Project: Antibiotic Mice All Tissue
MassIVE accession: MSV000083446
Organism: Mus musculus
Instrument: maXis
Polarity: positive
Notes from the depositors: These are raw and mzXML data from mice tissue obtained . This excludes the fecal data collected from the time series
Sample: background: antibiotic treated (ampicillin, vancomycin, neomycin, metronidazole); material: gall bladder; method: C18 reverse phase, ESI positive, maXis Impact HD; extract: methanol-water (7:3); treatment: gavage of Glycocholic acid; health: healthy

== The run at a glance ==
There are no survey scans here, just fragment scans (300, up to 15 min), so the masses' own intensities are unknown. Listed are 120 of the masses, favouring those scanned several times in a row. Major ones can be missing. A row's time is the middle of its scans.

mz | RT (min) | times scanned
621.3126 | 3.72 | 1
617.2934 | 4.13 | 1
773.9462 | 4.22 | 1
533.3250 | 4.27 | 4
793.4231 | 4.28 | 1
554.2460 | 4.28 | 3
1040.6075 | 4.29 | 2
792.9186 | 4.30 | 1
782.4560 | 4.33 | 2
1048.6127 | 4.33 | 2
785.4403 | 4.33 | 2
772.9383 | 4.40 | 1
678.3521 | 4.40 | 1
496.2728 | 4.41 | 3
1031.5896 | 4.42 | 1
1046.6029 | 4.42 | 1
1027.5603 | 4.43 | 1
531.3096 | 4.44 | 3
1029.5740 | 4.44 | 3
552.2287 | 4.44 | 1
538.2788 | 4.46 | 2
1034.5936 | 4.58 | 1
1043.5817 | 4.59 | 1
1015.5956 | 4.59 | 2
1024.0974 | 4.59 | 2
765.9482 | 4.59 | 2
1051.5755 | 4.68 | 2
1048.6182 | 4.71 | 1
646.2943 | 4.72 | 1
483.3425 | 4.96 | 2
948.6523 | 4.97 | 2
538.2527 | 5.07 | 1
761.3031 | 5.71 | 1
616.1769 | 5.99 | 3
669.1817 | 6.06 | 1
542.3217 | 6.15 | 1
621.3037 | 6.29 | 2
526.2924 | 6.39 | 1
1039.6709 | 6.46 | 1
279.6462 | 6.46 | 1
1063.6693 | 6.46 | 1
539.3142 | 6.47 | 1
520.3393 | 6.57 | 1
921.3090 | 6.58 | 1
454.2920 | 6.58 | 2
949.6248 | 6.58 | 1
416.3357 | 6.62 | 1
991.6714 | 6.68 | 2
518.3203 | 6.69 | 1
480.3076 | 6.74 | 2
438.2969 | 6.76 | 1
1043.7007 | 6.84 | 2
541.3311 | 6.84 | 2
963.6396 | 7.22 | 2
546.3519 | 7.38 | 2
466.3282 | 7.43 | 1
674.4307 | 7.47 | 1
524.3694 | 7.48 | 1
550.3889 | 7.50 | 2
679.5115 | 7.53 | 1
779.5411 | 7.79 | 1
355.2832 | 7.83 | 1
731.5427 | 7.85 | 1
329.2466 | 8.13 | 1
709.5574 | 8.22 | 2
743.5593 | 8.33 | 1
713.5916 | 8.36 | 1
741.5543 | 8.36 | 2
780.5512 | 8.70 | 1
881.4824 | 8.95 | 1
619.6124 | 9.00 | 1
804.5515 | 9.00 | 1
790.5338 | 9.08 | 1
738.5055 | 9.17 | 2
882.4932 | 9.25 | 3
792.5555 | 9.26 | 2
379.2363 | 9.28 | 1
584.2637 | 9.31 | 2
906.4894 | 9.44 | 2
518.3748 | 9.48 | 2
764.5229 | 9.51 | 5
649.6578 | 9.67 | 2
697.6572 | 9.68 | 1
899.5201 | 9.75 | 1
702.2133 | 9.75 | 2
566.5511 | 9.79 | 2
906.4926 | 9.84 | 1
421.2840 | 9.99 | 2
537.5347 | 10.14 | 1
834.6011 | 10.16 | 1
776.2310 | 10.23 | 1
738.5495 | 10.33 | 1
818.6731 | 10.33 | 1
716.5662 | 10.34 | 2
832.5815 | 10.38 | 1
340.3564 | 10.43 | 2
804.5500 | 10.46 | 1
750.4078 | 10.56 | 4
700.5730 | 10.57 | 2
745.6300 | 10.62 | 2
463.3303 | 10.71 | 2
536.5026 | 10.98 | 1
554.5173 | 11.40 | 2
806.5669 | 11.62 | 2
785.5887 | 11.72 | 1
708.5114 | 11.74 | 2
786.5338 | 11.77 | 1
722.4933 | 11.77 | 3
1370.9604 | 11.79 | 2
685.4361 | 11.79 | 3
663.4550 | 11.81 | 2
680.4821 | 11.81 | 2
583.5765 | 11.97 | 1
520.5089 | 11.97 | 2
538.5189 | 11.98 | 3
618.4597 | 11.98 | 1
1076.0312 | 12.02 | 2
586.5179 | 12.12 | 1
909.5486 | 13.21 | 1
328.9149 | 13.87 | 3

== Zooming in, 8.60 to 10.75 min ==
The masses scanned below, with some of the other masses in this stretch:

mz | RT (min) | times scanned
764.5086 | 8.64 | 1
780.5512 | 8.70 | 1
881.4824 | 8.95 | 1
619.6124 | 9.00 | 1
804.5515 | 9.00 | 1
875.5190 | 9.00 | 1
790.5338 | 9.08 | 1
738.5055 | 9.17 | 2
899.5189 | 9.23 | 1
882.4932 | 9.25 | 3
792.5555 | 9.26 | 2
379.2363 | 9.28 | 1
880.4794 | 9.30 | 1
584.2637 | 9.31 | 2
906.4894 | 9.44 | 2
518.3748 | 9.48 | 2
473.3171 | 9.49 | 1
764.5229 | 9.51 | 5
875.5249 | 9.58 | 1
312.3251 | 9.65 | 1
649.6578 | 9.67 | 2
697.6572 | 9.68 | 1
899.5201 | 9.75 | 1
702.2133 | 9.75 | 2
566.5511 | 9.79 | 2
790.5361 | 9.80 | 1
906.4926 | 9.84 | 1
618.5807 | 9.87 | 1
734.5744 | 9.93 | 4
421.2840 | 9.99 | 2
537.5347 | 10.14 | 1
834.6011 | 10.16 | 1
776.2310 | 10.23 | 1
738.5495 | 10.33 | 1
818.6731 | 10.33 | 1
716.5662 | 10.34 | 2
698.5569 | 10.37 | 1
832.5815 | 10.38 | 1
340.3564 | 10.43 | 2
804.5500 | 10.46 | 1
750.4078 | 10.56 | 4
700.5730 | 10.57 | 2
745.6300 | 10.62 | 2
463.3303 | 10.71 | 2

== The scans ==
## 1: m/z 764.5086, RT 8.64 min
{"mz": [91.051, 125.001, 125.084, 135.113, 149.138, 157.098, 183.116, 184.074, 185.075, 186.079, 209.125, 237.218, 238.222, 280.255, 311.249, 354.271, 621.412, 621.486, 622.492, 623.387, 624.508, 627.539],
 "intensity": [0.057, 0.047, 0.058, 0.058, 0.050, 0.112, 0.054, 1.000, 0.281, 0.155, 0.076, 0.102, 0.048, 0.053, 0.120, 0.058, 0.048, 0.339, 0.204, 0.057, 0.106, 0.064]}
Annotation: [M+H]+ of C39H74NO11P; best candidate, uncertain: CCCCCCCOC(=O)CCCCCCC(=O)CCC(COP(=O)([O-])OCC[N+](C)(C)C)OC(=O)CCCCCCC(=O)OCCCCCCC. Confidence 0.67. Class: Glycerophospholipids.
Peak assignments: 624.508 C37H71NO4P+; 623.387 C31H60O10P+; 621.486 C34H70O7P+; 621.412 C32H62O9P+; 184.074 C5H15NO4P+; 183.116 C14H15+
Possible structures for C39H74NO11P [M+H]+ (probability): CCCCCCCOC(=O)CCCCCCC(=O)CCC(COP(=O)([O-])OCC[N+](C)(C)C)OC(=O)CCCCCCC(=O)OCCCCCCC, p=67%; something else, p=33%

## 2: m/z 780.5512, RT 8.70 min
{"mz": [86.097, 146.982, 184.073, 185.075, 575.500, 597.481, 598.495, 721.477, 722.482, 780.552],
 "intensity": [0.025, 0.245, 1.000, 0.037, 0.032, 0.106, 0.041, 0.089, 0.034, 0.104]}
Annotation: Best ion formula, uncertain: C42H80NNaO8P+. Confidence 0.62. Class: Glycerophospholipids.
Peak assignments: 780.552 C42H80NNaO8P+ (precursor); 721.477 C39H71NaO8P+; 146.982 C2H5NaO4P+

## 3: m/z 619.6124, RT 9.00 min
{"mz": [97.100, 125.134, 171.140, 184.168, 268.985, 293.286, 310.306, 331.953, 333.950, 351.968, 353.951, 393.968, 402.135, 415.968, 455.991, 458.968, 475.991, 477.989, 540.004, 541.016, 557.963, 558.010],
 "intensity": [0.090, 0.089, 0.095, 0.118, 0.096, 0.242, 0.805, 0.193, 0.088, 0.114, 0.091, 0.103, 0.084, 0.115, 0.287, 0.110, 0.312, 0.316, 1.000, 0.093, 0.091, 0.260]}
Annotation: Likely inorganic or metal-containing ion. This scan alone may not settle the call. Confidence 0.78.

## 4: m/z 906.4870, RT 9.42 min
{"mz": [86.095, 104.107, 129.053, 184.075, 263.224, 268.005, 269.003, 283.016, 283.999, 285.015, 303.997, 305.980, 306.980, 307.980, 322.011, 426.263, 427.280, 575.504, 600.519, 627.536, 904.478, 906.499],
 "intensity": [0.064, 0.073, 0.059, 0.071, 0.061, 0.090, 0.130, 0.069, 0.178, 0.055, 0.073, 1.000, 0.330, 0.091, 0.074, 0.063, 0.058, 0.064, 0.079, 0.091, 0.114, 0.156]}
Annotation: By mass alone: 104.107 C5H14NO+.

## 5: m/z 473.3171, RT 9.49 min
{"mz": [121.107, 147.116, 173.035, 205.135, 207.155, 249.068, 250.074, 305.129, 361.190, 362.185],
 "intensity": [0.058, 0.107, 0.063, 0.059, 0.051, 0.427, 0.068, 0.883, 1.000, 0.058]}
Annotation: Likely formula C29H45O3P ([M+H]+, ion C29H46O3P+). Confidence 0.89. Class: Benzene and substituted derivatives.
Peak assignments: 361.190 C21H30O3P+; 305.129 C17H22O3P+; 173.035 C7H10O3P+; 147.116 C11H15+
Possible structures for C29H45O3P [M+H]+ (probability): CC(C)(C)c1ccc(OP(C)(=O)Oc2ccc(C(C)(C)C)cc2C(C)(C)C)c(C(C)(C)C)c1, p=25%; bis(2,4-ditert-butylphenyl) methyl phosphite, COP(Oc1ccc(C(C)(C)C)cc1C(C)(C)C)Oc1ccc(C(C)(C)C)cc1C(C)(C)C, p=14%; Cc1cc(C(C)(C)C)c(OP(O)Oc2ccc(C(C)(C)C)cc2C(C)(C)C)c(C(C)(C)C)c1, p=11%; something else, p=50%

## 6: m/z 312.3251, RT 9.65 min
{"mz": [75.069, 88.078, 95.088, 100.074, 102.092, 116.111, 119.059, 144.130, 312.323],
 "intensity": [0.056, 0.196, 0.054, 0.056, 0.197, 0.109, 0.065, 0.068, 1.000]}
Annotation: Best ion formula, uncertain: C20H42NO+. The call may need more than this one scan.

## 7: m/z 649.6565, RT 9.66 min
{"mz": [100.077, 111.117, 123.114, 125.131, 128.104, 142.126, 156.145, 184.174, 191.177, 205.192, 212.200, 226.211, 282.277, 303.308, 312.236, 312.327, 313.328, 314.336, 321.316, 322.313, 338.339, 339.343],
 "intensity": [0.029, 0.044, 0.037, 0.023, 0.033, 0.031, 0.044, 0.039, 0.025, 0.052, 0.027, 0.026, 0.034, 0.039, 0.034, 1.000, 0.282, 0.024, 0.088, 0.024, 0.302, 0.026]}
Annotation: Best ion formula, uncertain: C42H85N2O2+. Confidence 0.71. Class: Fatty Acyls.
Peak assignments: 338.339 C22H44NO+; 321.316 C22H41O+; 312.327 C20H42NO+; 205.192 C10H25N2O2+; 111.117 C8H15+

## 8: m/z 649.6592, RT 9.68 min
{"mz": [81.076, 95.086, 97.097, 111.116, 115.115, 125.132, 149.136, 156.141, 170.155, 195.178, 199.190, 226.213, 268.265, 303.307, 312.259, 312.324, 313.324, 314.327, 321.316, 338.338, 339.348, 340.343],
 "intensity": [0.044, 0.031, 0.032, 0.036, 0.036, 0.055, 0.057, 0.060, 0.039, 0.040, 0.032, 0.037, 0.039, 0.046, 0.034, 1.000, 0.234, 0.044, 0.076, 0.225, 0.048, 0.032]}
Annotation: Ranked ion formulas (unconfirmed): C42H85N2O2+ 0.16. By mass alone: 125.132 C9H17+.

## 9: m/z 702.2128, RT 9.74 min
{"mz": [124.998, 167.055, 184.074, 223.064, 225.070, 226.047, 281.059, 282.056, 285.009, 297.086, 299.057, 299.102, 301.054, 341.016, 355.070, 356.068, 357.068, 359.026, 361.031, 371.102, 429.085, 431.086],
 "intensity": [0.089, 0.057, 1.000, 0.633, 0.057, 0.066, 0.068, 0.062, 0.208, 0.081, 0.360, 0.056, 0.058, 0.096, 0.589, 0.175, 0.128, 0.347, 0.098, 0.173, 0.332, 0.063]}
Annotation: Likely siloxane background ion. Confidence 0.95.

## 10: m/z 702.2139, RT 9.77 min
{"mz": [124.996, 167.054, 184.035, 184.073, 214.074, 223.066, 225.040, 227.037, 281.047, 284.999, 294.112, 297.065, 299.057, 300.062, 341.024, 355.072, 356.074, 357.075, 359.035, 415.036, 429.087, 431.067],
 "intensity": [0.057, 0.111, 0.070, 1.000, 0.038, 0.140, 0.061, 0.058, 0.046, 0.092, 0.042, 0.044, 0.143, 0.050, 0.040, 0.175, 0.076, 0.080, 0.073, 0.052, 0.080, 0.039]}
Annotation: Likely siloxane background ion. Confidence 0.95.

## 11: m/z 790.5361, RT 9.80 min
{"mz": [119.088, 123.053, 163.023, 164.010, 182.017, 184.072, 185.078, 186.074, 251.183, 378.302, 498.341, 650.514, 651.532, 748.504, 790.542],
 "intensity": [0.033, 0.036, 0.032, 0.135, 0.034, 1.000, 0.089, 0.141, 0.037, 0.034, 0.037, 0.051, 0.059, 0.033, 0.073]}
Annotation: Best ion formula, uncertain: C45H77NO8P+. Confidence 0.71. Class: Glycerophospholipids.
Peak assignments: 790.542 C45H77NO8P+ (precursor); 651.532 C43H71O4+; 184.072 C5H15NO4P+; 164.010 C4H7NO4P+

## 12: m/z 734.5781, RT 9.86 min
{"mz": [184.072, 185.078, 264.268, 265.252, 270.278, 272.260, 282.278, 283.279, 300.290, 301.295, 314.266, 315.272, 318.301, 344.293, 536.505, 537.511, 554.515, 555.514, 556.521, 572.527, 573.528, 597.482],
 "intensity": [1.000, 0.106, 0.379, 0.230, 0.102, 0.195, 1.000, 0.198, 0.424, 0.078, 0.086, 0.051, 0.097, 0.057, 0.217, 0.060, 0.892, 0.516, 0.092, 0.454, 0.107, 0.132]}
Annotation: Precursor loses C6H10O5 to 572.527, C6H12O6 to 554.515.

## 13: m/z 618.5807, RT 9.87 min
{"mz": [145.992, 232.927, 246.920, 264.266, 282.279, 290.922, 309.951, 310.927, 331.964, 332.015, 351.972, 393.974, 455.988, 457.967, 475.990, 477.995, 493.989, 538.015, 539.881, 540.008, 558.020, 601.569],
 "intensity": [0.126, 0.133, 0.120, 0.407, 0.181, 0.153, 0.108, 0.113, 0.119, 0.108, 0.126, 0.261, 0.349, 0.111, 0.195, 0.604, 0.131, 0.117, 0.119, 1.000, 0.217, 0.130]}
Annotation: The fragments point to ceramide: Cer 18:1;O2/22:2, C40H75NO3, [M+H]+.
Peak assignments: 282.279 C18H36NO+

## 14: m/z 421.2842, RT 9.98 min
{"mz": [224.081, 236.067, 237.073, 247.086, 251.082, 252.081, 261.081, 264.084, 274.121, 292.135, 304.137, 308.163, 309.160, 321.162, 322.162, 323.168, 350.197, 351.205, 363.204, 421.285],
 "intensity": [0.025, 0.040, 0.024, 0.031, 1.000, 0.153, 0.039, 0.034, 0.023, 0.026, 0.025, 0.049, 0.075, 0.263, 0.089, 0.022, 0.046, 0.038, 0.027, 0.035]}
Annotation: Likely formula C27H36N2O2 ([M+H]+, ion C27H37N2O2+). This scan alone may not settle the call. Confidence 0.72.
Peak assignments: 421.285 C27H37N2O2+ (precursor); 309.160 C19H21N2O2+; 308.163 C20H22NO2+; 251.082 C15H11N2O2+
Possible structures for C27H36N2O2 [M+H]+ (probability): 1-(2-ethylhexylamino)-4-(pentylamino)anthracene-9,10-dione, CCCCCNc1ccc(NCC(CC)CCCC)c2c1C(=O)c1ccccc1C2=O, p=9%; CCCCCCCCNc1ccc(NCCCCC)c2c1C(=O)c1ccccc1C2=O (in silico), p=7%; something else, p=84%

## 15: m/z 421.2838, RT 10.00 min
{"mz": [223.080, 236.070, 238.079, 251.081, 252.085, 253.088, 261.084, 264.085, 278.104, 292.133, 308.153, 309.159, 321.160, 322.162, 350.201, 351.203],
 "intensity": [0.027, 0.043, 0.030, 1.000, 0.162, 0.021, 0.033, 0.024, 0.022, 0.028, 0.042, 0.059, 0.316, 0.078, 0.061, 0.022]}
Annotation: Likely formula C27H36N2O2 ([M+H]+, ion C27H37N2O2+). Confidence 0.98. Class: Anthracenes.
Peak assignments: 321.160 C20H21N2O2+; 309.159 C19H21N2O2+; 251.081 C15H11N2O2+; 236.070 C15H10NO2+
Possible structures for C27H36N2O2 [M+H]+ (probability): 1-(2-ethylhexylamino)-4-(pentylamino)anthracene-9,10-dione, CCCCCNc1ccc(NCC(CC)CCCC)c2c1C(=O)c1ccccc1C2=O, p=10%; CCCCCCCCNc1ccc(NCCCCC)c2c1C(=O)c1ccccc1C2=O (in silico), p=9%; CCCCC(CC)CNc1ccc(NCCC(C)C)c2c1C(=O)c1ccccc1C2=O, p=9%; something else, p=72%

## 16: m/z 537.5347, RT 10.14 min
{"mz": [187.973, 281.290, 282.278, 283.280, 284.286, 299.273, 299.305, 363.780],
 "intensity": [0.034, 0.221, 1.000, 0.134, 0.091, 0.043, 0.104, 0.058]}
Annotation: Tentatively N-[2-(hexadecanoylamino)ethyl]hexadecanamide, CCCCCCCCCCCCCCCC(=O)NCCNC(=O)CCCCCCCCCCCCCCC or a related isomer (C34H68N2O2, [M+H]+). Confidence 0.59. Class: Fatty Acyls. This scan alone may not settle the call.
Peak assignments: 299.305 C18H39N2O+; 282.278 C18H36NO+

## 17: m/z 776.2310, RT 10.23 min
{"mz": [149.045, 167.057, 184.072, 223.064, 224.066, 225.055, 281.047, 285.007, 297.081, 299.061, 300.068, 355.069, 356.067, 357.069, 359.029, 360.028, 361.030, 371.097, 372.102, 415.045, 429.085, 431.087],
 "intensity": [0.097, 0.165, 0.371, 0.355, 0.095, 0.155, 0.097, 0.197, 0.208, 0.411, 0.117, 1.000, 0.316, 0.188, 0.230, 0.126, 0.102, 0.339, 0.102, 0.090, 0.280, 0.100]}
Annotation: Likely siloxane background ion. Confidence 0.95.

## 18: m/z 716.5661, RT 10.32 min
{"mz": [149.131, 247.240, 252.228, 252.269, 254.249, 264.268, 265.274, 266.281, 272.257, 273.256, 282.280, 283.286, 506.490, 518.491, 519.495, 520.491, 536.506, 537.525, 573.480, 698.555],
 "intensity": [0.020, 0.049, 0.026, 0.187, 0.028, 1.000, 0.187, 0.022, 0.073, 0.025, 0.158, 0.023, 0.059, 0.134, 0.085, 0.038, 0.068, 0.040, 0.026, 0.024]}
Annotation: Probably HexCer 34:1;O3, C40H77NO9, as [M+H]+. Confidence 0.70.
Peak assignments: 536.506 C34H66NO3+; 518.491 C34H64NO2+; 506.490 C33H64NO2+; 282.280 C18H36NO+; 272.257 C16H34NO2+; 264.268 C18H34N+; 252.269 C17H34N+; 247.240 C18H31+

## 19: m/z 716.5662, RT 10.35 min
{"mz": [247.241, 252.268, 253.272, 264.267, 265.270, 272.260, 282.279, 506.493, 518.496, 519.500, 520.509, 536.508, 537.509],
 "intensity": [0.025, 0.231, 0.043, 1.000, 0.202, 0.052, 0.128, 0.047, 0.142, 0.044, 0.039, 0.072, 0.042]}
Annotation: Probably HexCer 34:1;O3, C40H77NO9, as [M+H]+. Confidence 0.72.
Peak assignments: 518.496 C34H64NO2+; 506.493 C33H64NO2+; 282.279 C18H36NO+; 264.267 C18H34N+; 252.268 C17H34N+

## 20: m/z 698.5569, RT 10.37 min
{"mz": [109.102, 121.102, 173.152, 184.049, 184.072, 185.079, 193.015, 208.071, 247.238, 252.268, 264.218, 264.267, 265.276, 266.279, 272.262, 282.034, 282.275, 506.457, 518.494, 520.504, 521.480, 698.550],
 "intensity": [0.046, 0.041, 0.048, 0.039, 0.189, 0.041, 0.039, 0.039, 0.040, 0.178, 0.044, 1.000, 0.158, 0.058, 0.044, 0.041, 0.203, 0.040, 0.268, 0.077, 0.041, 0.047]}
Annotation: Comes out with scan 18, and together they fit one molecule, C40H77NO9, as [M+H]+ there and [M+H-H2O]+ here. Going by this scan only: The fragments point to hexosylceramide: HexCer 18:1;O2/16:1, C40H75NO8, [M+H]+.
Peak assignments: 698.550 C40H76NO8+ (precursor); 520.504 C34H66NO2+; 518.494 C34H64NO2+; 506.457 C32H60NO3+; 264.267 C18H34N+; 264.218 C13H30NO4+; 252.268 C17H34N+; 173.152 C10H21O2+; 121.102 C9H13+; 109.102 C8H13+

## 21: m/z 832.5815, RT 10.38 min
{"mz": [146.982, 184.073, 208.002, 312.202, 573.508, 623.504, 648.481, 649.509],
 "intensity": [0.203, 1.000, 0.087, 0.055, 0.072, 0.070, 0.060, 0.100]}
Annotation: Best ion formula, uncertain: C46H84NNaO8P+. Confidence 0.61. Class: Glycerophospholipids.
Peak assignments: 146.982 C2H5NaO4P+

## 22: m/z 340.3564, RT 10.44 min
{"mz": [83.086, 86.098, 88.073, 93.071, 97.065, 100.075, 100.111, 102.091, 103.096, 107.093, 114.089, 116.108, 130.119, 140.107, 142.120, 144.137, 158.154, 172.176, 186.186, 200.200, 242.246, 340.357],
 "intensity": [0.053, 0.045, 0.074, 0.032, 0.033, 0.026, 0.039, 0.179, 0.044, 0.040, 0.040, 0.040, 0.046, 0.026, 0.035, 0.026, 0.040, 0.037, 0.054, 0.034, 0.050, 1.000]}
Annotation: Likely formula C22H45NO ([M+H]+, ion C22H46NO+). Confidence 0.97. Class: Fatty Acyls.
Peak assignments: 340.357 C22H46NO+ (precursor); 242.246 C15H32NO+; 200.200 C12H26NO+; 186.186 C11H24NO+; 158.154 C9H20NO+; 144.137 C8H18NO+; 102.091 C5H12NO+; 100.111 C6H14N+; 100.075 C5H10NO+; 97.065 C6H9O+; 83.086 C6H11+
Possible structures for C22H45NO [M+H]+ (probability): Docosanamide, CCCCCCCCCCCCCCCCCCCCCC(N)=O, p=6%; amylamine-C17:0, CCCCCCCCCCCCCCCCC(=O)NCCCCC, p=5%; N-methylhenicosanamide, CCCCCCCCCCCCCCCCCCCCC(=O)NC, p=4%; N,N-dimethylicosanamide, CCCCCCCCCCCCCCCCCCCC(=O)N(C)C, p=3%; something else, p=82%

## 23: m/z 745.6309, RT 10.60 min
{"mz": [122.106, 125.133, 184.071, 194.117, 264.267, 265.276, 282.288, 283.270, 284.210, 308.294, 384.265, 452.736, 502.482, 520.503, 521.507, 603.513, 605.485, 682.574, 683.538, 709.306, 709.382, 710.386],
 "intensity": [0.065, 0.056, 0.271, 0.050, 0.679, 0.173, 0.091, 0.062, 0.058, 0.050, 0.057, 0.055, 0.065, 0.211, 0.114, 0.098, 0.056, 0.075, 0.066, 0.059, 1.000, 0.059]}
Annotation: Best ion formula, uncertain: C42H85N2O8+. Much of the strong signal is not assigned to this ion.

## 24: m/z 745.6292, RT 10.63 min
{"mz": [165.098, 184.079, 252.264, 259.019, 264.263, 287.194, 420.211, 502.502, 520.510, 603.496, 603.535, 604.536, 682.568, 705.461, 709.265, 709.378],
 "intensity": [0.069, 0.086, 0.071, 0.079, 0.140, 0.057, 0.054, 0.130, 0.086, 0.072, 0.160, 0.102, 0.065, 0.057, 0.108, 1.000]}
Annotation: Best ion formula, uncertain: C42H85N2O8+. Much of the strong signal is not assigned to this ion.

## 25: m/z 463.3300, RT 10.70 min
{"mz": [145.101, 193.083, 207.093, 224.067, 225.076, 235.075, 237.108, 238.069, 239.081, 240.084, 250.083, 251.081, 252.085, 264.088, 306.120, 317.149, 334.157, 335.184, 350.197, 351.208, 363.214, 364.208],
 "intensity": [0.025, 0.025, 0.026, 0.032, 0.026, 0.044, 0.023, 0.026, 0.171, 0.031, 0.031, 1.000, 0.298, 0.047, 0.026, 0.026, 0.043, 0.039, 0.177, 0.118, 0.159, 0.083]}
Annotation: Tentatively 1,4-bis(octylamino)anthracene-9,10-dione, CCCCCCCCNc1ccc(NCCCCCCCC)c2c1C(=O)c1ccccc1C2=O or a related isomer (C30H42N2O2, [M+H]+). Confidence 0.52. Class: Anthracenes.
Peak assignments: 351.208 C22H27N2O2+; 350.197 C22H26N2O2+•; 251.081 C15H11N2O2+; 239.081 C14H11N2O2+; 235.075 C16H11O2+
Possible structures for C30H42N2O2 [M+H]+ (probability): 1,4-bis(octylamino)anthracene-9,10-dione, CCCCCCCCNc1ccc(NCCCCCCCC)c2c1C(=O)c1ccccc1C2=O, p=25%; 1,4-bis(2-ethylhexylamino)anthracene-9,10-dione, CCCCC(CC)CNc1ccc(NCC(CC)CCCC)c2c1C(=O)c1ccccc1C2=O, p=25%; something else, p=50%

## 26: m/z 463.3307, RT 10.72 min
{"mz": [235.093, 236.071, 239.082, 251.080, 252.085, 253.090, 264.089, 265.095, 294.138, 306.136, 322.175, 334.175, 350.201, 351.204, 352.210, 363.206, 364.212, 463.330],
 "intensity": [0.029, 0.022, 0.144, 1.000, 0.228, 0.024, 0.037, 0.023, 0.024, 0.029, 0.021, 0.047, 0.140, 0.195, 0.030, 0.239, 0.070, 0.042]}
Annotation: Likely formula C30H42N2O2 ([M+H]+, ion C30H43N2O2+). Confidence 0.91. Class: Anthracenes.
Peak assignments: 463.330 C30H43N2O2+ (precursor); 363.206 C23H27N2O2+; 351.204 C22H27N2O2+; 251.080 C15H11N2O2+; 239.082 C14H11N2O2+
Possible structures for C30H42N2O2 [M+H]+ (probability): 1,4-bis(2-ethylhexylamino)anthracene-9,10-dione, CCCCC(CC)CNc1ccc(NCC(CC)CCCC)c2c1C(=O)c1ccccc1C2=O, p=18%; 1,4-bis(octylamino)anthracene-9,10-dione, CCCCCCCCNc1ccc(NCCCCCCCC)c2c1C(=O)c1ccccc1C2=O, p=15%; something else, p=67%

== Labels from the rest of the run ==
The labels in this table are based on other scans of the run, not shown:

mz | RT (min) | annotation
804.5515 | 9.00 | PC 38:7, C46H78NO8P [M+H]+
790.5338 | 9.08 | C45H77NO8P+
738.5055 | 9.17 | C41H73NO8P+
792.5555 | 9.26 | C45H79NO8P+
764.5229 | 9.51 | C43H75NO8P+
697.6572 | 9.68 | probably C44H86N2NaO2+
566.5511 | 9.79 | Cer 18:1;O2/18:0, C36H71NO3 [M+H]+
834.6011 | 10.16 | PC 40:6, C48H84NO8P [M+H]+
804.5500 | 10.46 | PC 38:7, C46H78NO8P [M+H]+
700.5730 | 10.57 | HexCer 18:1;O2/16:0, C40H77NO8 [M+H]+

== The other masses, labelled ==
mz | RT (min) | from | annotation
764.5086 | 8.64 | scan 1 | tentatively CCCCCCCOC(=O)CCCCCCC(=O)CCC(COP(=O)([O-])OCC[N+](C)(C)C)OC(=O)CCCCCCC(=O)OCCCCCCC, C39H74NO11P [M+H]+
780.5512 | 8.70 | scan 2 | tentatively C42H80NNaO8P+
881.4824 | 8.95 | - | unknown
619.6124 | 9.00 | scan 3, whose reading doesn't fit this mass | unknown
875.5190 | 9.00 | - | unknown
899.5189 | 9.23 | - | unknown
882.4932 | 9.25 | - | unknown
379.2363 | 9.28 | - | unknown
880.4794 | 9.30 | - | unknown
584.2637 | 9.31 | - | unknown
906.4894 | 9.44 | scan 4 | unknown
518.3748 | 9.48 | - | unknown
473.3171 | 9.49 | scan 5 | probably C29H45O3P [M+H]+
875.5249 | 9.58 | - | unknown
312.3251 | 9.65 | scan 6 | tentatively C20H42NO+
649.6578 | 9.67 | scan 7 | tentatively C42H85N2O2+
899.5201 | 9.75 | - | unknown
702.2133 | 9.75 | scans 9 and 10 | probably a siloxane background ion
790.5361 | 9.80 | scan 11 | tentatively C45H77NO8P+
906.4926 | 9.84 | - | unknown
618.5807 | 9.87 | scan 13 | Cer 18:1;O2/22:2, C40H75NO3 [M+H]+
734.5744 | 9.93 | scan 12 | unknown
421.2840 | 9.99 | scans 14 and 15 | probably C27H36N2O2 [M+H]+
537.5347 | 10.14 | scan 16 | tentatively N-[2-(hexadecanoylamino)ethyl]hexadecanamide or an isomer, C34H68N2O2 [M+H]+, usually a lab contaminant
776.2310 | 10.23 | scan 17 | probably a siloxane background ion
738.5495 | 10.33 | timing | probably [M+Na]+ of the molecule that gives 716.5662 (likely HexCer 34:1;O3)
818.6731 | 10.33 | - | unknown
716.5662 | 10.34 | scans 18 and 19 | likely HexCer 34:1;O3, C40H77NO9 [M+H]+
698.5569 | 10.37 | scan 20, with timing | HexCer 18:1;O2/16:1, C40H75NO8 [M+H]+, though it may just be [M+H-H2O]+ of the molecule that gives 716.5662 (likely HexCer 34:1;O3)
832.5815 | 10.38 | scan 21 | tentatively C46H84NNaO8P+
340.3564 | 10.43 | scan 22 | probably C22H45NO [M+H]+
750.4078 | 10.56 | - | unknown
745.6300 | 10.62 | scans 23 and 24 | tentatively C42H85N2O8+ (the spectrum may be mixed)
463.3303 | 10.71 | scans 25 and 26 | tentatively 1,4-bis(octylamino)anthracene-9,10-dione or an isomer, C30H42N2O2 [M+H]+, usually a lab contaminant

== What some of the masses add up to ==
- At 10.34 min, 2 masses probably come from one molecule, likely HexCer 34:1;O3 (C40H77NO9): 716.5662 [M+H]+ and 738.5495 [M+Na]+.